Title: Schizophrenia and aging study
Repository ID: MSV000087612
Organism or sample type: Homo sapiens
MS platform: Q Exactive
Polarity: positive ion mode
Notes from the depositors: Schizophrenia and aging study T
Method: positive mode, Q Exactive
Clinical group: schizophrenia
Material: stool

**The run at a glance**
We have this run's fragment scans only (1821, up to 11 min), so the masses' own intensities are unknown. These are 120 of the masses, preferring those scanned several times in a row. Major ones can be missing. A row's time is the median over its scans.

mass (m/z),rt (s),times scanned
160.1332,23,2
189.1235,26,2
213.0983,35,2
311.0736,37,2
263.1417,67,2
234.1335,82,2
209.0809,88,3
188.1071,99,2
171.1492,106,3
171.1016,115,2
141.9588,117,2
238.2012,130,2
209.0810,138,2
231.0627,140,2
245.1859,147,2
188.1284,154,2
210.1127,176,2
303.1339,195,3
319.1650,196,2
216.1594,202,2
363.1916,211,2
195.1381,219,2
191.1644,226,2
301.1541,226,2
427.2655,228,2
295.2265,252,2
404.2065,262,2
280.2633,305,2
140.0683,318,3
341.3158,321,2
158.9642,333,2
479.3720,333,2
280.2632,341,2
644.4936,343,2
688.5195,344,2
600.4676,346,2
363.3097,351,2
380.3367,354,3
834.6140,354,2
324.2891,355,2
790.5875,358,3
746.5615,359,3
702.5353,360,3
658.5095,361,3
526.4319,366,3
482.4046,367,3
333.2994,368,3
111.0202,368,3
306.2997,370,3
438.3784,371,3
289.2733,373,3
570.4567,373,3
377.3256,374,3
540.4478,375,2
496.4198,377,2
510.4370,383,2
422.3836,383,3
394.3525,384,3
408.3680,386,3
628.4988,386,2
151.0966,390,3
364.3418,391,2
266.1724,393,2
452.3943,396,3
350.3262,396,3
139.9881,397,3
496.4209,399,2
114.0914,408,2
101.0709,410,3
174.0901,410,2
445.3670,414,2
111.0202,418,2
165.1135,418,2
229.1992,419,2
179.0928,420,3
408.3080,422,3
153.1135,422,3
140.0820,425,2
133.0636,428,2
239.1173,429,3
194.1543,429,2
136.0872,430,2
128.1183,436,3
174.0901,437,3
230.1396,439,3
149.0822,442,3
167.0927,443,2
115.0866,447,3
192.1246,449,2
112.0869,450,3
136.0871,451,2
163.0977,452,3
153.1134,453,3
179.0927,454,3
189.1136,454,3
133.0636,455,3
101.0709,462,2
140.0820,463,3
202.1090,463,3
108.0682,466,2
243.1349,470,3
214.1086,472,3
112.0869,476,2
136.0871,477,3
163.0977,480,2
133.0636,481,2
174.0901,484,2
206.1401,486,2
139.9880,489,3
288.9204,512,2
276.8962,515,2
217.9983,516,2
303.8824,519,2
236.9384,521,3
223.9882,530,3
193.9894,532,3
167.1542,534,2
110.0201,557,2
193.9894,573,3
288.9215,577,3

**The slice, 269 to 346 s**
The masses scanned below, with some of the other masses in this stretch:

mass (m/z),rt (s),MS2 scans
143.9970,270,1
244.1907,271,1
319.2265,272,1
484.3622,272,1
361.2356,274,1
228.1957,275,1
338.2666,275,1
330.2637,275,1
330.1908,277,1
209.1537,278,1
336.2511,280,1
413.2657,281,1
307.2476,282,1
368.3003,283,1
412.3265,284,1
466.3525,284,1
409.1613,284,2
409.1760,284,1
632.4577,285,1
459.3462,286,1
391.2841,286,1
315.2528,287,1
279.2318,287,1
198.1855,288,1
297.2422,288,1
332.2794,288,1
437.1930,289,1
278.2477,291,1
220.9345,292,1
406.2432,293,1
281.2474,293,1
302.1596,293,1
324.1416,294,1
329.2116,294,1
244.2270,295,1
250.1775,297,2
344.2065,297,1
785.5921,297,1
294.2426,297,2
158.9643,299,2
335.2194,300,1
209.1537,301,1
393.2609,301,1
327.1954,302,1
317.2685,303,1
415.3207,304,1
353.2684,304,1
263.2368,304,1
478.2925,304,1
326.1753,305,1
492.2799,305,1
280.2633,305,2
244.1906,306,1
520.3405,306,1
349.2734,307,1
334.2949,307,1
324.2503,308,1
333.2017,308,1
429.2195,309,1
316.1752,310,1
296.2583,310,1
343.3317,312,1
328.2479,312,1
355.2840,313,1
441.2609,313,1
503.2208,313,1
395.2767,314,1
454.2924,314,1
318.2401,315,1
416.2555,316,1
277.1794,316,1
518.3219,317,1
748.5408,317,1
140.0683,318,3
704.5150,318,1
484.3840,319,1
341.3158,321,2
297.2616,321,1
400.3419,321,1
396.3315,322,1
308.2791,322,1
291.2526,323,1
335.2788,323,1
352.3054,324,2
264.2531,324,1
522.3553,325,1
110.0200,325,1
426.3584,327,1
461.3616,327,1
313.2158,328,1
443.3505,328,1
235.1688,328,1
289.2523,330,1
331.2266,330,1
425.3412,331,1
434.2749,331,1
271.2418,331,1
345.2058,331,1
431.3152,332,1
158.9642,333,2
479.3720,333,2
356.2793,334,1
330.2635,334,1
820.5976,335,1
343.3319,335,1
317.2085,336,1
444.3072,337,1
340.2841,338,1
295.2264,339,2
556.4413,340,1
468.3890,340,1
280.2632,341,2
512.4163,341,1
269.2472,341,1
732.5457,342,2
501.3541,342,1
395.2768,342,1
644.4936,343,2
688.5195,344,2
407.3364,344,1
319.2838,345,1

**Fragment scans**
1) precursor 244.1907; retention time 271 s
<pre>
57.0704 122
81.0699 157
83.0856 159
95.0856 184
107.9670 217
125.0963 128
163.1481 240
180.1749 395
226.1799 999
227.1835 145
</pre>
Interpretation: C13H26NO3+; most likely C13H25NO3 as [M+H]+. No structure assigned. (p = 0.93). Likely class: Fatty Acyls.
Structure candidates for C13H25NO3 [M+H]+, most likely first: 13-amino-13-oxotridecanoic acid, NC(=O)CCCCCCCCCCCC(=O)O (in silico) 13%; N-Undecanoylglycine, CCCCCCCCCCC(=O)NCC(=O)O 5%; none of these 82%
Assigned peaks: 226.1799: C13H24NO2+ loss of H2O; 180.1749: C12H22N+ loss of CH2O2 + H2O; 163.1481: C12H19+; 125.0963: C8H13O+; 95.0856: C7H11+; 83.0856: C6H11+; 81.0699: C6H9+; 57.0704: C4H9+

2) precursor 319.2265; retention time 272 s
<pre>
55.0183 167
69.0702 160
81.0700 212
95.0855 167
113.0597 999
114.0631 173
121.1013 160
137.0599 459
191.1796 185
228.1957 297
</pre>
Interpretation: C20H31O3+; most likely C20H30O3 as [M+H]+. No structure assigned. (p = 0.86).
Structure candidates for C20H30O3 [M+H]+, most likely first: Oxymesterone, CC12CCC(=O)C(O)=C1CCC1C2CCC2(C)C1CCC2(C)O 24%; Coronarin D, C=C1CCC2C(C)(C)CCCC2(C)C1CC=C1CC(O)OC1=O 17%; CC1(C)CCCC2(C)C(CC=C3CCOC3=O)C(C=O)CCC12 6%; C=C1CC(O)C2C(C)(C)CCCC2(C)C1CC=C1CCOC1=O 6%; CC1(C)CCCC2(C)C1CCC1(C)OC(=C(C=O)CC=O)CC12 3%; none of these 44%
Assigned peaks: 191.1796: C14H23+; 137.0599: C8H9O2+; 121.1013: C9H13+; 113.0597: C6H9O2+; 95.0855: C7H11+; 81.0700: C6H9+; 69.0702: C5H9+; 55.0183: C3H3O+

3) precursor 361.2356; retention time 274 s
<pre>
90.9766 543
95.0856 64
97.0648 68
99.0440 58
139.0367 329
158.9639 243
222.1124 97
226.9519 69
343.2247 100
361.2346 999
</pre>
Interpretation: C20H34NaO4+; most likely C20H34O4 as [M+Na]+. No structure assigned.

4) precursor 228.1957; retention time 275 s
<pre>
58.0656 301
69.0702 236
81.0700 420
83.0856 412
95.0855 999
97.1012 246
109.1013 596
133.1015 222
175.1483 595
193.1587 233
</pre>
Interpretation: Composition C13H26NO2+; not identified further. (p = 1.00). Likely class: Fatty Acyls.
Assigned peaks: 193.1587: C13H21O+ loss of H2O + NH3; 175.1483: C13H19+ loss of 2 H2O + NH3; 133.1015: C10H13+; 109.1013: C8H13+; 97.1012: C7H13+; 95.0855: C7H11+; 83.0856: C6H11+; 81.0700: C6H9+; 69.0702: C5H9+; 58.0656: C3H8N+

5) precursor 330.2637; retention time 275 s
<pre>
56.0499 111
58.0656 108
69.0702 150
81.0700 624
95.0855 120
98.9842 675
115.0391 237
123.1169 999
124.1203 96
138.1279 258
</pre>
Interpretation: Best ion formula, uncertain: C18H36NO4+. (p = 0.65).
Assigned peaks: 123.1169: C9H15+; 115.0391: C5H7O3+; 95.0855: C7H11+; 81.0700: C6H9+; 69.0702: C5H9+

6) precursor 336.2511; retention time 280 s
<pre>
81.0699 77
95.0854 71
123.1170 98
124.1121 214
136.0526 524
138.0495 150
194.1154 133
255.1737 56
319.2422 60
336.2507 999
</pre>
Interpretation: Best ion formula, uncertain: C18H35NNaO3+. This ion alone may not settle the call.

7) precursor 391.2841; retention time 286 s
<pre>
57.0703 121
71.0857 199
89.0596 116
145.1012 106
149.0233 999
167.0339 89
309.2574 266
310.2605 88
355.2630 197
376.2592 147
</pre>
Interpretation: Composition C24H39O4+; not identified further. (p = 1.00).
Assigned peaks: 355.2630: C24H35O2+ loss of 2 H2O; 309.2574: C23H33+; 167.0339: C8H7O4+; 149.0233: C8H5O3+; 145.1012: C11H13+; 71.0857: C5H11+; 57.0703: C4H9+

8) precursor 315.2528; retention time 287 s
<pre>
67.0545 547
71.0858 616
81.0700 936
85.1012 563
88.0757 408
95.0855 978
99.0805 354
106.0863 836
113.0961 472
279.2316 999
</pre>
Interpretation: [M+H]+ of FA 18:1;O2, C18H34O4; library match, given at the level the spectrum supports. Only the carbons, unsaturation and extra oxygens of the chain are known. Belongs to fatty acid.
Assigned peaks: 279.2316: C18H31O2+ loss of 2 H2O; 113.0961: C7H13O+; 99.0805: C6H11O+; 95.0855: C7H11+; 85.1012: C6H13+; 81.0700: C6H9+; 71.0858: C5H11+; 67.0545: C5H7+

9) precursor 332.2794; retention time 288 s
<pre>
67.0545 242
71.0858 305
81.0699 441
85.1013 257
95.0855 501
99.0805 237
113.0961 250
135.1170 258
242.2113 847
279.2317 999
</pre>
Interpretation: Elutes with scan 8, and together they fit one molecule, C18H34O4, as [M+H]+ there and [M+NH4]+ here. That would make the ion C18H38NO4+.
Assigned peaks: 279.2317: C18H31O2+ loss of 2 H2O + NH3; 242.2113: C14H28NO2+ loss of C4H10O2; 135.1170: C10H15+; 113.0961: C7H13O+; 99.0805: C6H11O+; 95.0855: C7H11+; 85.1013: C6H13+; 81.0699: C6H9+; 71.0858: C5H11+; 67.0545: C5H7+

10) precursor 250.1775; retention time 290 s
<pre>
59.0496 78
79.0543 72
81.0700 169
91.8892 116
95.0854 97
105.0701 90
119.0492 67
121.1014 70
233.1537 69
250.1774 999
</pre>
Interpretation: Composition C13H25NNaO2+; not identified further. This ion alone may not settle the call. (p = 0.98).
Assigned peaks: 250.1774: C13H25NNaO2+ (precursor); 121.1014: C9H13+; 105.0701: C8H9+; 95.0854: C7H11+; 81.0700: C6H9+; 79.0543: C6H7+; 59.0496: C3H7O+

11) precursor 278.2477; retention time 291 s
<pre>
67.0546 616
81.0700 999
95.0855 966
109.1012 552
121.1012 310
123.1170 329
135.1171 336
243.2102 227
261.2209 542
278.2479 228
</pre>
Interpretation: Composition C18H32NO+; not identified further. (p = 0.96).
Assigned peaks: 278.2479: C18H32NO+ (precursor); 261.2209: C18H29O+ loss of NH3; 243.2102: C18H27+ loss of H2O + NH3; 135.1171: C10H15+; 123.1170: C9H15+; 121.1012: C9H13+; 109.1012: C8H13+; 95.0855: C7H11+; 81.0700: C6H9+; 67.0546: C5H7+

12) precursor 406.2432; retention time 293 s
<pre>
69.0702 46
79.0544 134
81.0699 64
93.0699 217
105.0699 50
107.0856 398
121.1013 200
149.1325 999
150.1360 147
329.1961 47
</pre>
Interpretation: C19H36NO8+; most likely C19H32O8 as [M+NH4]+. No structure assigned. (p = 0.98). Likely class: Carboxylic acids and derivatives.
Assigned peaks: 329.1961: C17H29O6+ loss of C2H7NO2; 149.1325: C11H17+; 121.1013: C9H13+; 107.0856: C8H11+; 105.0699: C8H9+; 93.0699: C7H9+; 81.0699: C6H9+; 79.0544: C6H7+; 69.0702: C5H9+

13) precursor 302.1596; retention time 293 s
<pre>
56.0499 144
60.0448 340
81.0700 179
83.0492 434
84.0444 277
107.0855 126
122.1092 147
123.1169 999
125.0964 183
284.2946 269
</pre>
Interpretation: Composition C14H24NO6+; not identified further. (p = 0.96).
Assigned peaks: 125.0964: C8H13O+; 123.1169: C9H15+; 107.0855: C8H11+; 84.0444: C4H6NO+; 83.0492: C5H7O+; 81.0700: C6H9+; 60.0448: C2H6NO+; 56.0499: C3H6N+

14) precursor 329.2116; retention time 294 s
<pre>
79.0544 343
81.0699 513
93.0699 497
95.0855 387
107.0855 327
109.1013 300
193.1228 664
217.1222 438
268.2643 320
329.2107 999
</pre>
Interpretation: Best ion formula, uncertain: C21H29O3+. (p = 0.69).
Assigned peaks: 329.2107: C21H29O3+ (precursor); 217.1222: C14H17O2+; 193.1228: C12H17O2+; 109.1013: C8H13+; 107.0855: C8H11+; 95.0855: C7H11+; 93.0699: C7H9+; 81.0699: C6H9+; 79.0544: C6H7+

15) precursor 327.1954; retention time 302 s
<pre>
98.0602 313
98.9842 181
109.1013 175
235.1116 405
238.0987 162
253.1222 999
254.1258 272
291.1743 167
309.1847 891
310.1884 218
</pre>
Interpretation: C21H27O3+; most likely C21H26O3 as [M+H]+. No structure assigned. (p = 0.85).
Assigned peaks: 309.1847: C21H25O2+ loss of H2O; 291.1743: C21H23O+ loss of 2 H2O; 253.1222: C17H17O2+ loss of C4H10O; 238.0987: C16H14O2+•; 109.1013: C8H13+

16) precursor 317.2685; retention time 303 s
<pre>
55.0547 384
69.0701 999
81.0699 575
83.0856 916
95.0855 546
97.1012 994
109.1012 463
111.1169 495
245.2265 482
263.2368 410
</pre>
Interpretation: [M+H]+ of C18H36O4; probably 9,10-Dihydroxystearic acid, CCCCCCCCC(O)C(O)CCCCCCCC(=O)O or a near isomer. (p = 0.83). Likely class: Fatty Acyls.
Assigned peaks: 263.2368: C18H31O+ loss of 3 H2O; 245.2265: C18H29+; 111.1169: C8H15+; 109.1012: C8H13+; 97.1012: C7H13+; 95.0855: C7H11+; 83.0856: C6H11+; 81.0699: C6H9+; 69.0701: C5H9+; 55.0547: C4H7+

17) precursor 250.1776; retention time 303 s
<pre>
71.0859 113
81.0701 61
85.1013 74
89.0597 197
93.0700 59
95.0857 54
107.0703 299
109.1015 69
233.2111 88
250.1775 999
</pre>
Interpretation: Composition C13H25NNaO2+; not identified further. This ion alone may not settle the call. (p = 0.96).
Assigned peaks: 250.1775: C13H25NNaO2+ (precursor); 109.1015: C8H13+; 95.0857: C7H11+; 93.0700: C7H9+; 85.1013: C6H13+; 81.0701: C6H9+; 71.0859: C5H11+

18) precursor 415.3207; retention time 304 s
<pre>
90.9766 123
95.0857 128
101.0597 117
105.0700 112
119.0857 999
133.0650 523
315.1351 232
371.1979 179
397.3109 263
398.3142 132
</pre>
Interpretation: Composition C27H43O3+; not identified further. (p = 0.99).
Assigned peaks: 397.3109: C27H41O2+ loss of H2O; 133.0650: C9H9O+; 119.0857: C9H11+; 105.0700: C8H9+; 101.0597: C5H9O2+; 95.0857: C7H11+

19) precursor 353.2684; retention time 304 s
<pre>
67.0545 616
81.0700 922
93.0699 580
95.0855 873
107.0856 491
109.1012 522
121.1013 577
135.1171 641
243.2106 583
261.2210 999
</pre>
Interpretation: [M+H]+ of MG 18:3, C21H36O4. (p = 0.93).
Assigned peaks: 261.2210: C18H29O+ loss of C3H8O3; 243.2106: C18H27+; 135.1171: C10H15+; 121.1013: C9H13+; 109.1012: C8H13+; 107.0856: C8H11+; 95.0855: C7H11+; 93.0699: C7H9+; 81.0700: C6H9+; 67.0545: C5H7+

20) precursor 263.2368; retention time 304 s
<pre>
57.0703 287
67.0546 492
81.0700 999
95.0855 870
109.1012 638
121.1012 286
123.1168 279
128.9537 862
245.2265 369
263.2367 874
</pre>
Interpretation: Composition C18H31O+; not identified further. (p = 1.00).
Assigned peaks: 263.2367: C18H31O+ (precursor); 245.2265: C18H29+ loss of H2O; 123.1168: C9H15+; 121.1012: C9H13+; 109.1012: C8H13+; 95.0855: C7H11+; 81.0700: C6H9+; 67.0546: C5H7+; 57.0703: C4H9+

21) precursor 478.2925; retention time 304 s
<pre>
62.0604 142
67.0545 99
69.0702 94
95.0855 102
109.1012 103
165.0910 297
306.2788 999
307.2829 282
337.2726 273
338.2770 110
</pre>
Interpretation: Tentatively GP-NAE 18:2, CCCCCC=CCC=CCCCCCCCC(=O)NCCOP(=O)(O)OCC(O)CO or a related isomer (C23H44NO7P, [M+H]+). (p = 0.54). Likely class: Glycerophospholipids.
Assigned peaks: 306.2788: C20H36NO+; 165.0910: C10H13O2+; 109.1012: C8H13+; 95.0855: C7H11+; 69.0702: C5H9+; 67.0545: C5H7+; 62.0604: C2H8NO+

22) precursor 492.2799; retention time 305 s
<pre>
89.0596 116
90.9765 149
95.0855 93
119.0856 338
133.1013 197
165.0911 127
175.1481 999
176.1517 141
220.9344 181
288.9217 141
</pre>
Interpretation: Best ion formula, uncertain: C23H42NO10+. (p = 0.78).
Assigned peaks: 175.1481: C13H19+; 165.0911: C10H13O2+; 133.1013: C10H13+; 119.0856: C9H11+; 95.0855: C7H11+; 89.0596: C4H9O2+

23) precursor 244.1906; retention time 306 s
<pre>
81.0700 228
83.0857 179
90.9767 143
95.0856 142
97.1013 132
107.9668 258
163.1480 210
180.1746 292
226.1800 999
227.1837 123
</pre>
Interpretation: C13H26NO3+; most likely C13H25NO3 as [M+H]+. No structure assigned. (p = 0.93). Likely class: Fatty Acyls.
Structure candidates for C13H25NO3 [M+H]+, most likely first: 13-amino-13-oxotridecanoic acid, NC(=O)CCCCCCCCCCCC(=O)O (in silico) 13%; N-Undecanoylglycine, CCCCCCCCCCC(=O)NCC(=O)O 5%; none of these 82%
Assigned peaks: 226.1800: C13H24NO2+ loss of H2O; 180.1746: C12H22N+ loss of CH2O2 + H2O; 163.1480: C12H19+; 97.1013: C7H13+; 95.0856: C7H11+; 83.0857: C6H11+; 81.0700: C6H9+

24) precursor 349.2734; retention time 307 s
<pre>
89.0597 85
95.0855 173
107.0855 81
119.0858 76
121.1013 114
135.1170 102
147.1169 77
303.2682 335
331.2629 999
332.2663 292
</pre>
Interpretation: Composition C22H37O3+; not identified further. (p = 1.00).
Assigned peaks: 331.2629: C22H35O2+ loss of H2O; 303.2682: C21H35O+ loss of CH2O2; 147.1169: C11H15+; 135.1170: C10H15+; 121.1013: C9H13+; 119.0858: C9H11+; 107.0855: C8H11+; 95.0855: C7H11+

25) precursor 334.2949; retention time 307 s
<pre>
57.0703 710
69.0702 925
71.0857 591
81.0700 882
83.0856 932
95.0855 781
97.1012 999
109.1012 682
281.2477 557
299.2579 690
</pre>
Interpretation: Elutes with scan 16, and the two masses fit one molecule, C18H36O4, as [M+H]+ there and [M+NH4]+ here. Tentative: 9,10-Dihydroxystearic acid (C18H36O4, [M+NH4]+), CCCCCCCCC(O)C(O)CCCCCCCC(=O)O, or a close isomer. In shorthand, FA 18:0;O2. Chain, branch and double-bond positions are not determined. (Fatty Acyls).
Assigned peaks: 299.2579: C18H35O3+ loss of H2O + NH3; 281.2477: C18H33O2+ loss of 2 H2O + NH3; 109.1012: C8H13+; 97.1012: C7H13+; 95.0855: C7H11+; 83.0856: C6H11+; 81.0700: C6H9+; 71.0857: C5H11+; 69.0702: C5H9+; 57.0703: C4H9+

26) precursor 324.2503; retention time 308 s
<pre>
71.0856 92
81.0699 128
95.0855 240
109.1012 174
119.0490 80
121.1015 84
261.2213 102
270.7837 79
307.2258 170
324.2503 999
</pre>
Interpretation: Small ions: 121.1015 C9H13+, 109.1012 C8H13+, 95.0855 C7H11+, 81.0699 C6H9+, 71.0856 C5H11+.

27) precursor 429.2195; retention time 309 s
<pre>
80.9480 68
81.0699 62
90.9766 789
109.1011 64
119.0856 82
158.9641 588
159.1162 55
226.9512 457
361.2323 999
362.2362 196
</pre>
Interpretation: Small ions: 119.0856 C9H11+, 109.1011 C8H13+, 81.0699 C6H9+.

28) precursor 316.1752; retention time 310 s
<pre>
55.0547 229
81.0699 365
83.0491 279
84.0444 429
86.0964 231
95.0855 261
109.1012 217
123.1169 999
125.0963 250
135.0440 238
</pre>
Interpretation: Composition C15H26NO6+; not identified further. (p = 0.98).
Assigned peaks: 135.0440: C8H7O2+; 125.0963: C8H13O+; 123.1169: C9H15+; 109.1012: C8H13+; 95.0855: C7H11+; 83.0491: C5H7O+; 81.0699: C6H9+; 55.0547: C4H7+

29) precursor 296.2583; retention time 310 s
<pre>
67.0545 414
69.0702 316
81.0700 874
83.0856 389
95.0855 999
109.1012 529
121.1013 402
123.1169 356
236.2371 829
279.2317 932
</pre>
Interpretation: Composition C18H34NO2+; not identified further. This scan alone may not settle the call. (p = 0.97).
Assigned peaks: 279.2317: C18H31O2+ loss of NH3; 236.2371: C16H30N+ loss of C2H4O2; 123.1169: C9H15+; 121.1013: C9H13+; 109.1012: C8H13+; 95.0855: C7H11+; 83.0856: C6H11+; 81.0700: C6H9+; 69.0702: C5H9+; 67.0545: C5H7+

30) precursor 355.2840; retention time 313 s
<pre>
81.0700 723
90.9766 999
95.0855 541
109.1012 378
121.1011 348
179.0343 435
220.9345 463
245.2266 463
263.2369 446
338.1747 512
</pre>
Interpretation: Composition C21H39O4+; not identified further. This scan alone may not settle the call. (p = 0.95).
Assigned peaks: 263.2369: C18H31O+ loss of C3H8O3; 245.2266: C18H29+; 121.1011: C9H13+; 109.1012: C8H13+; 95.0855: C7H11+; 81.0700: C6H9+

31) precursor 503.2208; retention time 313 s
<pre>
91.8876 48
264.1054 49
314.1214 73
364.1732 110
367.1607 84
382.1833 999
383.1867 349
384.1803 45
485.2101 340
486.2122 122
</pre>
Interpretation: Precursor loses H2O to 485.2101. Candidate ion formulas, none certain: C26H35N2O6S+, score 0.79. If C26H35N2O6S+: assigned product ions: 485.2101 C26H33N2O5S+, 384.1803 C22H26NO5+, 382.1833 C23H28NO2S+, 364.1732 C23H26NOS+, 314.1214 C18H20NO2S+, 264.1054 C14H18NO2S+.

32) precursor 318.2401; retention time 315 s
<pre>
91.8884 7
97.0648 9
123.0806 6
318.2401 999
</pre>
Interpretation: Composition C18H33NNaO2+; not identified further. This ion alone may not settle the call. (p = 0.96).
Assigned peaks: 318.2401: C18H33NNaO2+ (precursor); 123.0806: C8H11O+; 97.0648: C6H9O+

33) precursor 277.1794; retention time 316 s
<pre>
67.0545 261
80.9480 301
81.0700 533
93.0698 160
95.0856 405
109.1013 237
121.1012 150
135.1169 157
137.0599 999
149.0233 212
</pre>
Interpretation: Composition C17H25O3+; not identified further. (p = 1.00).
Structure candidates for C17H24O3 [M+H]+, most likely first: shogaol, CCCCCC=CC(=O)CCc1ccc(O)c(OC)c1 22%; none of these 78%
Assigned peaks: 149.0233: C8H5O3+; 137.0599: C8H9O2+; 135.1169: C10H15+; 121.1012: C9H13+; 109.1013: C8H13+; 95.0856: C7H11+; 93.0698: C7H9+; 81.0700: C6H9+; 67.0545: C5H7+

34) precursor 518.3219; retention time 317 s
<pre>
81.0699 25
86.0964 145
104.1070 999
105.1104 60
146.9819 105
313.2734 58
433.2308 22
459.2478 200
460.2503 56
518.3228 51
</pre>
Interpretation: LPC 16:0, C24H50NO7P, [M+Na]+ (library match). Compound class: lysophosphatidylcholine.
Assigned peaks: 518.3228: C24H50NNaO7P+ (precursor); 459.2478: C21H41NaO7P+ loss of C3H9N; 313.2734: C19H37O3+; 146.9819: C2H5NaO4P+; 104.1070: C5H14NO+; 86.0964: C5H12N+

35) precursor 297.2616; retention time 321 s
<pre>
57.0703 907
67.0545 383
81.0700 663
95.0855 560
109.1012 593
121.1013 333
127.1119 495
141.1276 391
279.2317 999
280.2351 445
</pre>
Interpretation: Composition C18H34NO2+; not identified further. What was isolated is the M+1 isotope of that ion. (p = 0.97)

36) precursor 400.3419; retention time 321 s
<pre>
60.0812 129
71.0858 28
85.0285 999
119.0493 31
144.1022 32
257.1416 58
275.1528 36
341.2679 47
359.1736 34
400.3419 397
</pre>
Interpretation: Composition C23H46NO4+; not identified further. (p = 1.00). Likely class: Fatty Acyls.
Assigned peaks: 400.3419: C23H46NO4+ (precursor); 341.2679: C20H37O4+ loss of C3H9N; 85.0285: C4H5O2+; 60.0812: C3H10N+

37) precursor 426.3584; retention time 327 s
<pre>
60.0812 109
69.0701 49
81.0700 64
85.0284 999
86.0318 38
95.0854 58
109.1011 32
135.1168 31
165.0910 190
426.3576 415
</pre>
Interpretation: Composition C25H48NO4+; not identified further. (p = 1.00). Likely class: Fatty Acyls.
Assigned peaks: 426.3576: C25H48NO4+ (precursor); 165.0910: C10H13O2+; 95.0854: C7H11+; 85.0284: C4H5O2+; 81.0700: C6H9+; 69.0701: C5H9+; 60.0812: C3H10N+

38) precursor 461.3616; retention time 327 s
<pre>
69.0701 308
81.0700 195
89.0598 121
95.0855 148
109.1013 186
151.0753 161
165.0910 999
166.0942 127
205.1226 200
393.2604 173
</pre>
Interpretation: Tentatively 13'-carboxy-alpha-tocopherol, Cc1c(C)c2c(c(C)c1O)CCC(C)(CCCC(C)CCCC(C)CCCC(C)C(=O)O)O2 or a related isomer (C29H48O4, [M+H]+). (p = 0.51). Likely class: Prenol lipids.
Structure candidates for C29H48O4 [M+H]+, most likely first: 13'-carboxy-alpha-tocopherol, Cc1c(C)c2c(c(C)c1O)CCC(C)(CCCC(C)CCCC(C)CCCC(C)C(=O)O)O2 38%; Cc1c(C)c2c(c(C)c1O)CCC(C)(CCCC(C)CCCC(CCCC(C)C)C(=O)O)O2 (in silico) 3%; none of these 59%
Assigned peaks: 205.1226: C13H17O2+; 165.0910: C10H13O2+; 151.0753: C9H11O2+; 109.1013: C8H13+; 95.0855: C7H11+; 81.0700: C6H9+; 69.0701: C5H9+

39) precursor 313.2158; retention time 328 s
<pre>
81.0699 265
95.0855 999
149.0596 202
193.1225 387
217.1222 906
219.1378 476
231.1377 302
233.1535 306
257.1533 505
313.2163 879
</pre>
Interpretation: Composition C21H29O2+; not identified further. (p = 1.00).
Assigned peaks: 313.2163: C21H29O2+ (precursor); 257.1533: C17H21O2+ loss of C4H8; 233.1535: C15H21O2+ loss of C6H8; 231.1377: C15H19O2+ loss of C6H10; 219.1378: C14H19O2+ loss of C7H10; 217.1222: C14H17O2+ loss of C7H12; 193.1225: C12H17O2+; 149.0596: C9H9O2+; 95.0855: C7H11+; 81.0699: C6H9+

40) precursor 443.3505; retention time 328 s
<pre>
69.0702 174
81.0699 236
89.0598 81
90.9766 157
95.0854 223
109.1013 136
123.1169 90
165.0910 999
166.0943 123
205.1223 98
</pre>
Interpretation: Comes out with scan 38, and together they fit one molecule, C29H48O4, as [M+H]+ there and [M+H-H2O]+ here. So this ion is probably C29H47O3+.
Structure candidates, most likely first: 13'-carboxy-alpha-tocopherol, Cc1c(C)c2c(c(C)c1O)CCC(C)(CCCC(C)CCCC(C)CCCC(C)C(=O)O)O2 as [M+H-H2O]+ 14%; CC(C)=CCCC(C)=CCCC(C)=CCCC(C)(O)CCc1c(C)c(O)c(C)c(C)c1O as [M+H]+ 13%; none of these 73%
Assigned peaks: 205.1223: C13H17O2+; 165.0910: C10H13O2+; 123.1169: C9H15+; 109.1013: C8H13+; 95.0854: C7H11+; 81.0699: C6H9+; 69.0702: C5H9+

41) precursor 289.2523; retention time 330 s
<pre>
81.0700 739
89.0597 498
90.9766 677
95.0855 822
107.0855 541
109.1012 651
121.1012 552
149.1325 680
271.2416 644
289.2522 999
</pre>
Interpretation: Composition C20H33O+; not identified further. (p = 1.00).
Assigned peaks: 289.2522: C20H33O+ (precursor); 271.2416: C20H31+ loss of H2O; 149.1325: C11H17+; 121.1012: C9H13+; 109.1012: C8H13+; 107.0855: C8H11+; 95.0855: C7H11+; 81.0700: C6H9+

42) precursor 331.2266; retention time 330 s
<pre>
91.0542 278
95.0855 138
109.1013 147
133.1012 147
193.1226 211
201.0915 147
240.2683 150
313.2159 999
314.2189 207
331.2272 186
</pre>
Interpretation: Composition C21H31O3+; not identified further. (p = 1.00).
Assigned peaks: 331.2272: C21H31O3+ (precursor); 313.2159: C21H29O2+ loss of H2O; 201.0915: C13H13O2+; 193.1226: C12H17O2+; 133.1012: C10H13+; 109.1013: C8H13+; 95.0855: C7H11+; 91.0542: C7H7+

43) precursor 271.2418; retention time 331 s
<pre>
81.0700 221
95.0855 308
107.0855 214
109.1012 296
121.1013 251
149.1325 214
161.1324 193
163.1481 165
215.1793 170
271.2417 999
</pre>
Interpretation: Composition C20H31+; not identified further. (p = 1.00).
Assigned peaks: 271.2417: C20H31+ (precursor); 215.1793: C16H23+ loss of C4H8; 163.1481: C12H19+; 161.1324: C12H17+; 149.1325: C11H17+; 121.1013: C9H13+; 109.1012: C8H13+; 107.0855: C8H11+; 95.0855: C7H11+; 81.0700: C6H9+

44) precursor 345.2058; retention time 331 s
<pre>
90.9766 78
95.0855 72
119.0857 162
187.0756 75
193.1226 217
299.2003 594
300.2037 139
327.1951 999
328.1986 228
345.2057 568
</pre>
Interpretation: [M+H]+ of C21H28O4. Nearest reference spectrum 11-Nor-9-carboxy-.DELTA.9-THC, CC1(C)Oc2cc(CCCCC)cc(O)c2C2C=C(C(=O)O)CCC21; the fit is partial, so an isomer is as likely. Class: Benzopyrans.
Assigned peaks: 345.2057: C21H29O4+ (precursor); 327.1951: C21H27O3+ loss of H2O; 299.2003: C20H27O2+ loss of CH2O2; 193.1226: C12H17O2+; 187.0756: C12H11O2+; 119.0857: C9H11+; 95.0855: C7H11+

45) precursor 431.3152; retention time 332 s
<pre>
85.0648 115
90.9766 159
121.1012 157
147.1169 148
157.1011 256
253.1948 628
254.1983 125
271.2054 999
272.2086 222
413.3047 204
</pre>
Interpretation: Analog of diosgenin (CC1CCC2(OC1)OC1CC3C4CC=C5CC(O)CCC5(C)C4CCC3(C)C1C2C); mass difference +15.9949, +O. (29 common, 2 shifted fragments) Likely C27H42O4, observed as [M+H]+. Probably an extra oxygen (hydroxylated or oxidized form); the site is not known. The scaffold is a hypothesis.
Assigned peaks: 271.2054: C19H27O+; 253.1948: C19H25+; 157.1011: C12H13+; 147.1169: C11H15+; 121.1012: C9H13+

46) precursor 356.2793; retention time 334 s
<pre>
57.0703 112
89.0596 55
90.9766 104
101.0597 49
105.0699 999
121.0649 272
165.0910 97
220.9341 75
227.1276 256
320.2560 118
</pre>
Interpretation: Composition C20H38NO4+; not identified further. (p = 0.95).
Assigned peaks: 227.1276: C12H19O4+; 165.0910: C10H13O2+; 121.0649: C8H9O+; 105.0699: C8H9+; 101.0597: C5H9O2+; 57.0703: C4H9+

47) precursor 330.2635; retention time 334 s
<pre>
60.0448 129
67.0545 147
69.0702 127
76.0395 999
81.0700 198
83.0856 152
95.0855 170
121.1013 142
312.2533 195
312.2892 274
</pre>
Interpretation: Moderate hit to 3-hydroxyhexadecanoyl glycine, CCCCCCCCCCCCCC(O)CC(=O)NCC(=O)O; C18H35NO4 as [M+H]+. The formula is firmer than the structure. Branching and double-bond position are not determined by this spectrum. Belongs to Organic acids and derivatives > Carboxylic acids and derivatives.
Assigned peaks: 312.2533: C18H34NO3+ loss of H2O; 121.1013: C9H13+; 95.0855: C7H11+; 83.0856: C6H11+; 81.0700: C6H9+; 76.0395: C2H6NO2+; 69.0702: C5H9+; 67.0545: C5H7+

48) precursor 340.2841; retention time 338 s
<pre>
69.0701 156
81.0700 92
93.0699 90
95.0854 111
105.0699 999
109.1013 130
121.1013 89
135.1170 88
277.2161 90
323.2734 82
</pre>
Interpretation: Composition C20H38NO3+; not identified further. (p = 0.99).
Assigned peaks: 277.2161: C18H29O2+; 135.1170: C10H15+; 121.1013: C9H13+; 109.1013: C8H13+; 105.0699: C8H9+; 95.0854: C7H11+; 93.0699: C7H9+; 81.0700: C6H9+; 69.0701: C5H9+

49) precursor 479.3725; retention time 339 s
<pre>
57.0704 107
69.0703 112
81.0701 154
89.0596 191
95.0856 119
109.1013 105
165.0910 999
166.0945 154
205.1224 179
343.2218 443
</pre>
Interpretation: C29H51O5+; most likely C29H50O5 as [M+H]+. No structure assigned. (p = 0.96). Likely class: Prenol lipids.
Structure candidates for C29H50O5 [M+H]+, most likely first: Cc1c(C)c2c(c(C)c1O)CCC(C)(CCCC(C)CCCC(C)(O)CCC(O)C(C)(C)O)O2 28%; Cc1c(C)c2c(c(C)c1O)CCC(C)(CCCC(CO)CCCC(CO)CCCC(C)CO)O2 8%; CCC(O)C(O)CCC(C)(O)CCCC(C)CCCC1(C)CCc2c(C)c(O)c(C)c(C)c2O1 7%; none of these 57%
Assigned peaks: 205.1224: C13H17O2+; 165.0910: C10H13O2+; 109.1013: C8H13+; 95.0856: C7H11+; 81.0701: C6H9+; 69.0703: C5H9+; 57.0704: C4H9+

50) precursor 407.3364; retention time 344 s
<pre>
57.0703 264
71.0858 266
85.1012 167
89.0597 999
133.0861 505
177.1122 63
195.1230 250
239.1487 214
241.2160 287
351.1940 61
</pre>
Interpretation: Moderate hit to Laureth-5, O(CCOCCO)CCOCCOCCOCCCCCCCCCCCC; C22H46O6 as [M+H]+. The formula is firmer than the structure. Chain, branch and double-bond positions are not determined. Class: Organooxygen compounds.
Assigned peaks: 239.1487: C10H23O6+; 195.1230: C8H19O5+; 85.1012: C6H13+; 71.0858: C5H11+; 57.0703: C4H9+

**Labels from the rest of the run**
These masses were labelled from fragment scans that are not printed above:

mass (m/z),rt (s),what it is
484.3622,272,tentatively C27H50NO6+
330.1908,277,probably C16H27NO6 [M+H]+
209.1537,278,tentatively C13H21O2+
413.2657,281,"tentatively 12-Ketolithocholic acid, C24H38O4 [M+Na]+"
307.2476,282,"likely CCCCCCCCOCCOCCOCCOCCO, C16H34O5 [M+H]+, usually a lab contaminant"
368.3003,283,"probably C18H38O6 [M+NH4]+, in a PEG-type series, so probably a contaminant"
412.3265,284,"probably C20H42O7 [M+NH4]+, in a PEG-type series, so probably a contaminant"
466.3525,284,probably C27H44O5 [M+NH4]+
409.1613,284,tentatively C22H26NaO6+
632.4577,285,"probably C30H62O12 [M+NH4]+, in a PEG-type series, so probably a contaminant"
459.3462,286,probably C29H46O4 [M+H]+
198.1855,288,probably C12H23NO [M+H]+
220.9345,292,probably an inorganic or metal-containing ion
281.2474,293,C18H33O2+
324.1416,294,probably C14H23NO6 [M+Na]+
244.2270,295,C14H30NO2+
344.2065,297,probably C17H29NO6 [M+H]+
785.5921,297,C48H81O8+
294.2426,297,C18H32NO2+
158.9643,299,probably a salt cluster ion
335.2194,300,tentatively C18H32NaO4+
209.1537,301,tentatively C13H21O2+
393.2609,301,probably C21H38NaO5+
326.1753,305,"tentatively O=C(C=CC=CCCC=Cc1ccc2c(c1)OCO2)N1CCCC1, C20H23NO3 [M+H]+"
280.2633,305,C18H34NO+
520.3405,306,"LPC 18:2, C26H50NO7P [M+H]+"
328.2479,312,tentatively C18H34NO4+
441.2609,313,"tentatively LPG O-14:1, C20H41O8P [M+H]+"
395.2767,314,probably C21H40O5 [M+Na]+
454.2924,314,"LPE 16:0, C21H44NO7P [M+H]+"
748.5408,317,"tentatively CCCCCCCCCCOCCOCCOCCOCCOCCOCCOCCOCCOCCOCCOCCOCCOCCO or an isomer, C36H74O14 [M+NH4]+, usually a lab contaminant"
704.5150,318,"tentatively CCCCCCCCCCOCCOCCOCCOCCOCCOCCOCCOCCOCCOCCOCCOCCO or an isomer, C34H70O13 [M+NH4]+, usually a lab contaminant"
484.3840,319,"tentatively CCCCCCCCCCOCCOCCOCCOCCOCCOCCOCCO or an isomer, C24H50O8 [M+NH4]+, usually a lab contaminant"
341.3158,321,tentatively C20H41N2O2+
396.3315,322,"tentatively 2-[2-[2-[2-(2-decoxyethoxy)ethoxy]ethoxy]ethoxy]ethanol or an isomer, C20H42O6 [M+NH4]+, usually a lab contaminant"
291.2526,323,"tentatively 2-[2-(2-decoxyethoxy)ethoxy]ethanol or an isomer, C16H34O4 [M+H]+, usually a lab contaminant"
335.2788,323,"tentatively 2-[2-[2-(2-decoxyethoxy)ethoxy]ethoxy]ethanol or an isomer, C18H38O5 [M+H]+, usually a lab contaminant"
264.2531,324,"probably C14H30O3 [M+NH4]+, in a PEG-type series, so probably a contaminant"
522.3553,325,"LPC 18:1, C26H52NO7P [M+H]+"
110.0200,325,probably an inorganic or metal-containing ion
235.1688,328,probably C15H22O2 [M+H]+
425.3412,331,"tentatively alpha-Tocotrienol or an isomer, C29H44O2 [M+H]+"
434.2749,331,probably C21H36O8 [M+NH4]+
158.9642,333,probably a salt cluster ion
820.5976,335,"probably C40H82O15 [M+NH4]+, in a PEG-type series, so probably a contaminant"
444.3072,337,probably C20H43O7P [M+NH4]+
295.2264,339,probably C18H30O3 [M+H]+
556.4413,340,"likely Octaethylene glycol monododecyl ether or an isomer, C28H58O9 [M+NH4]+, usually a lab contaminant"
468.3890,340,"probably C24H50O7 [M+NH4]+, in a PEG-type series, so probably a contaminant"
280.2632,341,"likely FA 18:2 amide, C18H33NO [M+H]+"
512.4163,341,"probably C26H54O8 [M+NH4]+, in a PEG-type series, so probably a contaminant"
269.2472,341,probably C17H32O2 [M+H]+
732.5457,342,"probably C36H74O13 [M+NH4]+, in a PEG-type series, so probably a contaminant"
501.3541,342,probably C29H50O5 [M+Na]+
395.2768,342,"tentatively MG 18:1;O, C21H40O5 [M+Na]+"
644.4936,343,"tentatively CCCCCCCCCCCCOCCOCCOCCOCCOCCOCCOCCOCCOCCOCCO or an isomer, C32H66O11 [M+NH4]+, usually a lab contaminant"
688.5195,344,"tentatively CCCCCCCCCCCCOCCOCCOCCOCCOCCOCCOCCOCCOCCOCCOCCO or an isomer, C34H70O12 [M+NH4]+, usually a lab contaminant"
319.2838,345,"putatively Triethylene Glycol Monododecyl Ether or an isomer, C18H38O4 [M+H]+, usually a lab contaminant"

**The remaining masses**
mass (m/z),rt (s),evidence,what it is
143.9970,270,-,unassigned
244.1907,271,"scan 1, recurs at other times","probably C13H25NO3 [M+H]+ (perhaps background, or a peak's tail)"
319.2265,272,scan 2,probably C20H30O3 [M+H]+
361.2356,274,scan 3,probably C20H34O4 [M+Na]+
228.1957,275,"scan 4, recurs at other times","C13H26NO2+ (perhaps background, or a peak's tail)"
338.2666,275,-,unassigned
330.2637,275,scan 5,tentatively C18H36NO4+
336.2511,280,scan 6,tentatively C18H35NNaO3+
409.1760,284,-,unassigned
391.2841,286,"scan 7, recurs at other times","C24H39O4+ (perhaps background, or a peak's tail)"
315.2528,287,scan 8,"putatively FA 18:1;O2, C18H34O4 [M+H]+"
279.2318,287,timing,probably [M+H-2H2O]+ of the molecule that gives 315.2528 (putatively FA 18:1;O2)
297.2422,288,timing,probably [M+H-H2O]+ of the molecule that gives 315.2528 (putatively FA 18:1;O2)
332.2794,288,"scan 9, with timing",probably [M+NH4]+ of the molecule that gives 315.2528 (putatively FA 18:1;O2)
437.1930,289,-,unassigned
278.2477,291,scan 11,C18H32NO+
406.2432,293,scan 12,probably C19H32O8 [M+NH4]+
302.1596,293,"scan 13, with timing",probably [M+H]+ of the molecule that gives 324.1416 (C14H23NO6)
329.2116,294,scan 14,tentatively C21H29O3+
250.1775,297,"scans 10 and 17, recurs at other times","probably C13H25NNaO2+ (perhaps background, or a peak's tail)"
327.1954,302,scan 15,probably C21H26O3 [M+H]+
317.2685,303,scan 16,"likely 9,10-Dihydroxystearic acid or an isomer, C18H36O4 [M+H]+"
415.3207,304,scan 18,C27H43O3+
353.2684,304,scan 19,"MG 18:3, C21H36O4 [M+H]+"
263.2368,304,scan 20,C18H31O+
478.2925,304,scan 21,"tentatively GP-NAE 18:2 or an isomer, C23H44NO7P [M+H]+"
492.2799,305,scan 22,tentatively C23H42NO10+
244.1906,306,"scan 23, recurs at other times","probably C13H25NO3 [M+H]+ (perhaps background, or a peak's tail)"
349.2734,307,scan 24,C22H37O3+
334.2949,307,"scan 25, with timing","probably [M+NH4]+ of the molecule that gives 317.2685 (likely 9,10-Dihydroxystearic acid or an isomer)"
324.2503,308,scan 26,unassigned
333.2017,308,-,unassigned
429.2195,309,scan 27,unassigned
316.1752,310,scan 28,C15H26NO6+
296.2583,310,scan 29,probably C18H34NO2+
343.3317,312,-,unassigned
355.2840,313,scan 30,probably C21H39O4+
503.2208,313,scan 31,unassigned
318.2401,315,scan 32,probably C18H33NNaO2+
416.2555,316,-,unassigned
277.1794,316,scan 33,C17H25O3+
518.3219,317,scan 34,"putatively LPC 16:0, C24H50NO7P [M+Na]+"
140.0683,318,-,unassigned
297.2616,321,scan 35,perhaps an isotope peak of C18H34NO2+
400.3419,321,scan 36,C23H46NO4+
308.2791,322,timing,"probably [M+NH4]+ of the molecule that gives 291.2526 (tentatively 2-[2-(2-decoxyethoxy)ethoxy]ethanol or an isomer), usually a lab contaminant"
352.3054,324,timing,"probably [M+NH4]+ of the molecule that gives 335.2788 (C18H38O5), usually a lab contaminant"
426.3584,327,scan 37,C25H48NO4+
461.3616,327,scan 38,"tentatively 13'-carboxy-alpha-tocopherol or an isomer, C29H48O4 [M+H]+"
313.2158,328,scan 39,C21H29O2+
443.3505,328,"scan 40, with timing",probably [M+H-H2O]+ of the molecule that gives 461.3616 (tentatively 13'-carboxy-alpha-tocopherol or an isomer)
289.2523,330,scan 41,C20H33O+
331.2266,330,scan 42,C21H31O3+
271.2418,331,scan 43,C20H31+
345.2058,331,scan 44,"tentatively 11-Nor-9-carboxy-.DELTA.9-THC or an isomer, C21H28O4 [M+H]+"
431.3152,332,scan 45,probably C27H42O4 [M+H]+
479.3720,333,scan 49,probably C29H50O5 [M+H]+
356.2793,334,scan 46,C20H38NO4+
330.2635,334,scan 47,"tentatively 3-hydroxyhexadecanoyl glycine or an isomer, C18H35NO4 [M+H]+"
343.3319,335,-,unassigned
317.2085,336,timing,probably [M+Na]+ of the molecule that gives 295.2264 (C18H30O3)
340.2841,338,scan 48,C20H38NO3+
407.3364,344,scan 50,"tentatively Laureth-5 or an isomer, C22H46O6 [M+H]+, usually a lab contaminant"

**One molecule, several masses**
- At 287 s, 4 masses probably come from one molecule, putatively FA 18:1;O2 (C18H34O4): 315.2528 [M+H]+, 332.2794 [M+NH4]+, 297.2422 [M+H-H2O]+ and 279.2318 [M+H-2H2O]+.
- At 294 s, 2 masses probably come from one molecule, C14H23NO6: 324.1416 [M+Na]+ and 302.1596 [M+H]+.
- At 303 s, 2 masses probably come from one molecule, likely 9,10-Dihydroxystearic acid or an isomer (C18H36O4): 317.2685 [M+H]+ and 334.2949 [M+NH4]+.
- At 323 s, 2 masses probably come from one molecule, tentatively 2-[2-(2-decoxyethoxy)ethoxy]ethanol or an isomer (C16H34O4), usually a lab contaminant: 291.2526 [M+H]+ and 308.2791 [M+NH4]+.
- At 323 s, 2 masses probably come from one molecule, tentatively 2-[2-[2-(2-decoxyethoxy)ethoxy]ethoxy]ethanol or an isomer (C18H38O5), usually a lab contaminant: 335.2788 [M+H]+ and 352.3054 [M+NH4]+.
- At 327 s, 2 masses probably come from one molecule, tentatively 13'-carboxy-alpha-tocopherol or an isomer (C29H48O4): 461.3616 [M+H]+ and 443.3505 [M+H-H2O]+.
- At 339 s, 2 masses probably come from one molecule, C18H30O3: 295.2264 [M+H]+ and 317.2085 [M+Na]+.